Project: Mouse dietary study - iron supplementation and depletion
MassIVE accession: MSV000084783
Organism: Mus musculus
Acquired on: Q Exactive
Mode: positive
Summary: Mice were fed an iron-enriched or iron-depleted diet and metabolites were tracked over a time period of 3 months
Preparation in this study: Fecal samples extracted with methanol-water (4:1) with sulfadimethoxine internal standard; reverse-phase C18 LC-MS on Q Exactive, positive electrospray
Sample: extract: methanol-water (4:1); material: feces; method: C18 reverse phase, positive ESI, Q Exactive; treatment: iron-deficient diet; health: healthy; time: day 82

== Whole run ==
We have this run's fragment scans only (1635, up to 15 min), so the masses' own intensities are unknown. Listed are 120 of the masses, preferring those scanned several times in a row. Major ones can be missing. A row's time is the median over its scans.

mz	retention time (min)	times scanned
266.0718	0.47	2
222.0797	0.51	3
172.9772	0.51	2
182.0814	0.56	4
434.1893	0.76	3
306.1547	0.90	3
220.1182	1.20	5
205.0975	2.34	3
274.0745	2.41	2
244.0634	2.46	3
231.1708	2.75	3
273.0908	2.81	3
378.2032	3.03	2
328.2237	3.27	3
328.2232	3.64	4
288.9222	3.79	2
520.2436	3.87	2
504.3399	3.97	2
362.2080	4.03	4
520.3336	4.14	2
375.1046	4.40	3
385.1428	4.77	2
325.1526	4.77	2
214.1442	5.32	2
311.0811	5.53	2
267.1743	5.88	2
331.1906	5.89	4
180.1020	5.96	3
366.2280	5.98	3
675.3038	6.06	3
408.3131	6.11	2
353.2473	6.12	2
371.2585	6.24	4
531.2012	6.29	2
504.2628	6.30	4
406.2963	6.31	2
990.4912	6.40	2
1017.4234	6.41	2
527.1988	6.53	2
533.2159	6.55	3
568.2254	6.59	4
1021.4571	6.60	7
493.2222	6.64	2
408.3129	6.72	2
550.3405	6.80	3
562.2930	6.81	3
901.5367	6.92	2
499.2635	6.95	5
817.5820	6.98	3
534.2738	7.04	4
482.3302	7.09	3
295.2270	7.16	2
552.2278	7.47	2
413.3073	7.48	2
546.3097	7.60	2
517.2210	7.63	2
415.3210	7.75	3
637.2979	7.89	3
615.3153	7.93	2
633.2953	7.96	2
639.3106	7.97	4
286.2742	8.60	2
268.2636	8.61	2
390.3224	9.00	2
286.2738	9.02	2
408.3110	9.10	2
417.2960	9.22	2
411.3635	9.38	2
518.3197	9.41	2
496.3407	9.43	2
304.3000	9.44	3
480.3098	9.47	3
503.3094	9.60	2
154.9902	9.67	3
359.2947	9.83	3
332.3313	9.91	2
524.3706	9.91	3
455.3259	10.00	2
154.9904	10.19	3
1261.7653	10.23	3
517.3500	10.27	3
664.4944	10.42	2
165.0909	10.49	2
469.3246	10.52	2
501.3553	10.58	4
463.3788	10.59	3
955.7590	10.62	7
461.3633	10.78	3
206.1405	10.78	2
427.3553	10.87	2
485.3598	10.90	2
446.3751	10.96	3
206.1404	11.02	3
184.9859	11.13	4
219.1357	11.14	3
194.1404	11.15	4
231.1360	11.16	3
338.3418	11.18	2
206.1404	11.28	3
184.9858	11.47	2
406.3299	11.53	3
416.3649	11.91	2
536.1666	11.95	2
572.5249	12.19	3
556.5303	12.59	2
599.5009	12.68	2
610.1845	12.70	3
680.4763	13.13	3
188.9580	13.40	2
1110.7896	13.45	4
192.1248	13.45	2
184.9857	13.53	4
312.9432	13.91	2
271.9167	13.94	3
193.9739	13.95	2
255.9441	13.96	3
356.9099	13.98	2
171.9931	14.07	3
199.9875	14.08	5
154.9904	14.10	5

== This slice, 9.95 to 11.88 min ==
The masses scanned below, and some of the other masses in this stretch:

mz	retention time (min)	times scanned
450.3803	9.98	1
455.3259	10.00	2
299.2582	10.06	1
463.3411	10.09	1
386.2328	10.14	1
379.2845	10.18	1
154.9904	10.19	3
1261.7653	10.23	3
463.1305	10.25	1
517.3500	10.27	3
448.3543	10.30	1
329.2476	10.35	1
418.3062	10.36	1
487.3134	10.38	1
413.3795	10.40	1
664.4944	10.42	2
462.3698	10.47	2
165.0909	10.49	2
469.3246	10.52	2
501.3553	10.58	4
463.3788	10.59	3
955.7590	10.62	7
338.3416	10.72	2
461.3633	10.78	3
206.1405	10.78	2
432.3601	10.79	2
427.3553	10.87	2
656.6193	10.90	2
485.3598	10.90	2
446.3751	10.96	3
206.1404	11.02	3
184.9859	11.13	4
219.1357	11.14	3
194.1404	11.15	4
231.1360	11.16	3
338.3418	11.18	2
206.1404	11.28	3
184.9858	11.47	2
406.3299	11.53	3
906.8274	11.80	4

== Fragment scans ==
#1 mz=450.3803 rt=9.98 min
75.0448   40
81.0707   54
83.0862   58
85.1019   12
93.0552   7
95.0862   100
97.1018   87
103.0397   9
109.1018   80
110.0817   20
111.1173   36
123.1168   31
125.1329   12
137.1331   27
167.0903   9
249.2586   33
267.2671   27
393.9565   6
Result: Ion C24H52NO6+, likely [M+NH4]+ of C24H48O6; structure open. (p = 0.94).
Peak assignments:
  75.0448 C3H7O2+
  81.0707 C6H9+
  83.0862 C6H11+
  85.1019 C6H13+
  93.0552 C3H9O3+
  95.0862 C7H11+
  97.1018 C7H13+
  103.0397 C4H7O3+
  109.1018 C8H13+
  111.1173 C8H15+
  123.1168 C9H15+
  125.1329 C9H17+
  137.1331 C10H17+

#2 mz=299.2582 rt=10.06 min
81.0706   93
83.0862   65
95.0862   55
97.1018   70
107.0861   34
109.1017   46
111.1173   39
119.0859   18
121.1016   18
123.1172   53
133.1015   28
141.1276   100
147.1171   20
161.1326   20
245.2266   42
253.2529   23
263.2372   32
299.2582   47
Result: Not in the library, but it fragments like FA 18:2 offset by +18.0106 = +H2O. Ion formula C18H35O3+. Probably water added: a hydrated form, or a less dehydrated ion of the same compound; the site is not known. Treat the relationship as a lead only.
Peak assignments:
  81.0706 C6H9+
  83.0862 C6H11+
  95.0862 C7H11+
  97.1018 C7H13+
  107.0861 C8H11+
  109.1017 C8H13+
  111.1173 C8H15+
  119.0859 C9H11+
  121.1016 C9H13+
  123.1172 C9H15+
  133.1015 C10H13+
  141.1276 C9H17O+
  147.1171 C11H15+
  161.1326 C12H17+
  245.2266 C18H29+ loss of 3 H2O
  263.2372 C18H31O+ loss of 2 H2O
  299.2582 C18H35O3+ precursor

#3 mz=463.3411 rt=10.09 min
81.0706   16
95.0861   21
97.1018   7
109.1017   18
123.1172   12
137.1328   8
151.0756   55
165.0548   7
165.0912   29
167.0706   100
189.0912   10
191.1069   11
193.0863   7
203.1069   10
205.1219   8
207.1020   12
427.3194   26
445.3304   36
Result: Composition C28H47O5+; not identified further. (p = 0.98).
Peak assignments:
  81.0706 C6H9+
  95.0861 C7H11+
  97.1018 C7H13+
  109.1017 C8H13+
  123.1172 C9H15+
  137.1328 C10H17+
  151.0756 C9H11O2+
  165.0548 C9H9O3+
  165.0912 C10H13O2+
  167.0706 C9H11O3+
  189.0912 C12H13O2+
  191.1069 C12H15O2+
  193.0863 C11H13O3+
  203.1069 C13H15O2+
  205.1219 C13H17O2+
  207.1020 C12H15O3+

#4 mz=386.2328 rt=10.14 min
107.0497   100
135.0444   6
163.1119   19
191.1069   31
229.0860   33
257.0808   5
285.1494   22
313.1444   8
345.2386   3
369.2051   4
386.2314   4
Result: Composition C23H32NO4+; not identified further. (p = 0.99).
Peak assignments:
  107.0497 C7H7O+
  135.0444 C8H7O2+
  163.1119 C11H15O+
  191.1069 C12H15O2+
  229.0860 C14H13O3+
  257.0808 C15H13O4+
  285.1494 C18H21O3+
  313.1444 C19H21O4+ loss of C4H11N
  386.2314 C23H32NO4+ precursor

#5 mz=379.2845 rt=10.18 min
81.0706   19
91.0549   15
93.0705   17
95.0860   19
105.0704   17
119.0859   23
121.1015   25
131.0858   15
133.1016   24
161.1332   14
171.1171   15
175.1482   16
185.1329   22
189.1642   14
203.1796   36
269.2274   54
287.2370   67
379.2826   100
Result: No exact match. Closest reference: MG 18:3 ([M+H]+ 353.2686), shifted by +26.0157 (+C2H2). That gives C23H38O4 ([M+H]+). The link is tentative.
Peak assignments:
  81.0706 C6H9+
  91.0549 C7H7+
  93.0705 C7H9+
  95.0860 C7H11+
  105.0704 C8H9+
  119.0859 C9H11+
  121.1015 C9H13+
  131.0858 C10H11+
  133.1016 C10H13+
  161.1332 C12H17+
  171.1171 C13H15+
  175.1482 C13H19+
  185.1329 C14H17+
  189.1642 C14H21+
  203.1796 C15H23+
  269.2274 C20H29+
  287.2370 C20H31O+ loss of C3H8O3
  379.2826 C23H39O4+ precursor

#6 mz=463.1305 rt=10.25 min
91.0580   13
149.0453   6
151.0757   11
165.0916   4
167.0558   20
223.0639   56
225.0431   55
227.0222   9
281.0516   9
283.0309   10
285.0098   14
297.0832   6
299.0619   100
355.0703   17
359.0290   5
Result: Likely siloxane background ion. (p = 0.92)

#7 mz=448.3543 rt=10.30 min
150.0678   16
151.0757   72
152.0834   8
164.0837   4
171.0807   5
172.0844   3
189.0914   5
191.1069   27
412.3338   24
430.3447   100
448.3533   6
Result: Formula C26H45N3O3 ([M+H]+), rings plus double bonds: 6. No structure assigned.
Peak assignments:
  150.0678 C9H10O2+•
  151.0757 C9H11O2+
  171.0807 C12H11O+
  189.0914 C12H13O2+
  191.1069 C12H15O2+
  412.3338 C26H42N3O+ loss of 2 H2O
  430.3447 C26H44N3O2+ loss of H2O
  448.3533 C26H46N3O3+ precursor

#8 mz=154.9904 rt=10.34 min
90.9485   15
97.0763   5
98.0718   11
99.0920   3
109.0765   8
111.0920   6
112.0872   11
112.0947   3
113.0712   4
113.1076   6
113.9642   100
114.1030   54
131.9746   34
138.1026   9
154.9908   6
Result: Likely iron adduct ion: FeC4H7N2O+. A better scan would help confirm this. (p = 0.93)

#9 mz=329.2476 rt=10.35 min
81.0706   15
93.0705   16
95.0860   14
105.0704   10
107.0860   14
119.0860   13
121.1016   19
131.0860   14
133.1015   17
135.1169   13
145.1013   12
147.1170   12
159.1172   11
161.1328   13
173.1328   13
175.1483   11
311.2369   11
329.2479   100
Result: Composition C22H33O2+; not identified further. (p = 1.00).
Peak assignments:
  81.0706 C6H9+
  93.0705 C7H9+
  95.0860 C7H11+
  105.0704 C8H9+
  107.0860 C8H11+
  119.0860 C9H11+
  121.1016 C9H13+
  131.0860 C10H11+
  133.1015 C10H13+
  135.1169 C10H15+
  145.1013 C11H13+
  147.1170 C11H15+
  159.1172 C12H15+
  161.1328 C12H17+
  173.1328 C13H17+
  175.1483 C13H19+
  311.2369 C22H31O+ loss of H2O
  329.2479 C22H33O2+ precursor

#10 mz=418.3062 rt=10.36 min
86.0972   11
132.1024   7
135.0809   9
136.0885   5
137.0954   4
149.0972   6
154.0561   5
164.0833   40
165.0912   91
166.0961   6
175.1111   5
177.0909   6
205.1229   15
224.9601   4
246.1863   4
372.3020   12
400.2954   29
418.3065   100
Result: C24H40N3O3+ fits the precursor's mass; [M+H]+ of C24H39N3O3. Structure not assigned.
Peak assignments:
  86.0972 C5H12N+
  132.1024 C6H14NO2+
  135.0809 C9H11O+
  149.0972 C10H13O+
  165.0912 C10H13O2+
  177.0909 C11H13O2+
  205.1229 C13H17O2+
  246.1863 C16H24NO+
  372.3020 C23H38N3O+ loss of CH2O2
  400.2954 C24H38N3O2+ loss of H2O
  418.3065 C24H40N3O3+ precursor

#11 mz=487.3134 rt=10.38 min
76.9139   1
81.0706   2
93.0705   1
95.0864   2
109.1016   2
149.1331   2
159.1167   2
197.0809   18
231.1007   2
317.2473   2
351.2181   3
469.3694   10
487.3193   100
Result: Fragments with one fitting formula: 159.1167 C12H15+, 149.1331 C11H17+, 109.1016 C8H13+, 95.0864 C7H11+, 93.0705 C7H9+, 81.0706 C6H9+. No formula scored well. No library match.

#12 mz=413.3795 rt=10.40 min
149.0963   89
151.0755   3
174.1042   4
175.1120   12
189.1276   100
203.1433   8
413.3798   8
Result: Tentatively alpha-Tocopherol, Cc1c(C)c2c(c(C)c1O)CCC(C)(CCCC(C)CCCC(C)CCCC(C)C)O2 or a related isomer (C29H50O2, [M+H-H2O]+). (p = 0.62).
Peak assignments:
  149.0963 C10H13O+
  175.1120 C12H15O+
  189.1276 C13H17O+
  203.1433 C14H19O+
  413.3798 C29H49O+ precursor

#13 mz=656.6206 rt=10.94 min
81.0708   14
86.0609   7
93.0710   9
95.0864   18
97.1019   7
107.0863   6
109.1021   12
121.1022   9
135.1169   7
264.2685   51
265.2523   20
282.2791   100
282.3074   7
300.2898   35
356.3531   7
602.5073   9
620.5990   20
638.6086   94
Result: Tentatively the lipid Cer 40:0;O4 (C40H81NO5, [M+H]+). (p = 0.54).
Peak assignments:
  81.0708 C6H9+
  86.0609 C4H8NO+
  93.0710 C7H9+
  95.0864 C7H11+
  97.1019 C7H13+
  107.0863 C8H11+
  109.1021 C8H13+
  121.1022 C9H13+
  135.1169 C10H15+
  264.2685 C18H34N+
  265.2523 C18H33O+
  282.2791 C18H36NO+
  300.2898 C18H38NO2+
  356.3531 C22H46NO2+
  620.5990 C40H78NO3+ loss of 2 H2O
  638.6086 C40H80NO4+ loss of H2O

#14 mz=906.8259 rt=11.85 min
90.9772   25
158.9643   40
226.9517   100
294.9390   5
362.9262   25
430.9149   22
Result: Likely salt cluster ion. A better scan would help confirm this. (p = 0.88)

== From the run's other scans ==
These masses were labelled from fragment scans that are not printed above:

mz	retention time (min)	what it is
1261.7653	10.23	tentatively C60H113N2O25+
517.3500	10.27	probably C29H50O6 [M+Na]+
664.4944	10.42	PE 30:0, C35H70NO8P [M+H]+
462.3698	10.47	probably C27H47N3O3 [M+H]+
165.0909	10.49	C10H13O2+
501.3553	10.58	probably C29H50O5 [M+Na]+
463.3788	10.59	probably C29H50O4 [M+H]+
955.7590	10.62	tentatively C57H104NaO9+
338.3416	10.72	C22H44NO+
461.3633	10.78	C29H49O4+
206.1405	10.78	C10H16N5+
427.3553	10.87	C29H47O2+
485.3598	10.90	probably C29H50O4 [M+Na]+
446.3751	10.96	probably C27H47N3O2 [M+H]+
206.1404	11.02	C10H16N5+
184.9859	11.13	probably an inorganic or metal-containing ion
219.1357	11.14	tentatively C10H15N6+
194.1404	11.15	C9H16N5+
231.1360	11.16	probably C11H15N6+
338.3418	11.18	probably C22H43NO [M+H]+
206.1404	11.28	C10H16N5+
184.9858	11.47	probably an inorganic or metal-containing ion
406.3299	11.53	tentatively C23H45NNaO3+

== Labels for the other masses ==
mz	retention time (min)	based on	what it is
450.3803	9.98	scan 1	probably C24H48O6 [M+NH4]+
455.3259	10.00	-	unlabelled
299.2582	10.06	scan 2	C18H35O3+
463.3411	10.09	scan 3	C28H47O5+
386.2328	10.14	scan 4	C23H32NO4+
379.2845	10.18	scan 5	probably C23H38O4 [M+H]+
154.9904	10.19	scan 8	probably an iron adduct ion
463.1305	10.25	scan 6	probably a siloxane background ion
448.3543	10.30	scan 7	probably C26H45N3O3 [M+H]+
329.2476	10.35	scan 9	C22H33O2+
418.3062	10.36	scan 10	probably C24H39N3O3 [M+H]+
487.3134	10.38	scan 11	unlabelled
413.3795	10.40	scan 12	tentatively alpha-Tocopherol or an isomer, C29H50O2 [M+H-H2O]+
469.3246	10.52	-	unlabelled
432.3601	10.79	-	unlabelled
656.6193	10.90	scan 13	tentatively Cer 40:0;O4, C40H81NO5 [M+H]+
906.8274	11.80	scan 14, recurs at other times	probably a salt cluster ion (perhaps background, or a peak's tail)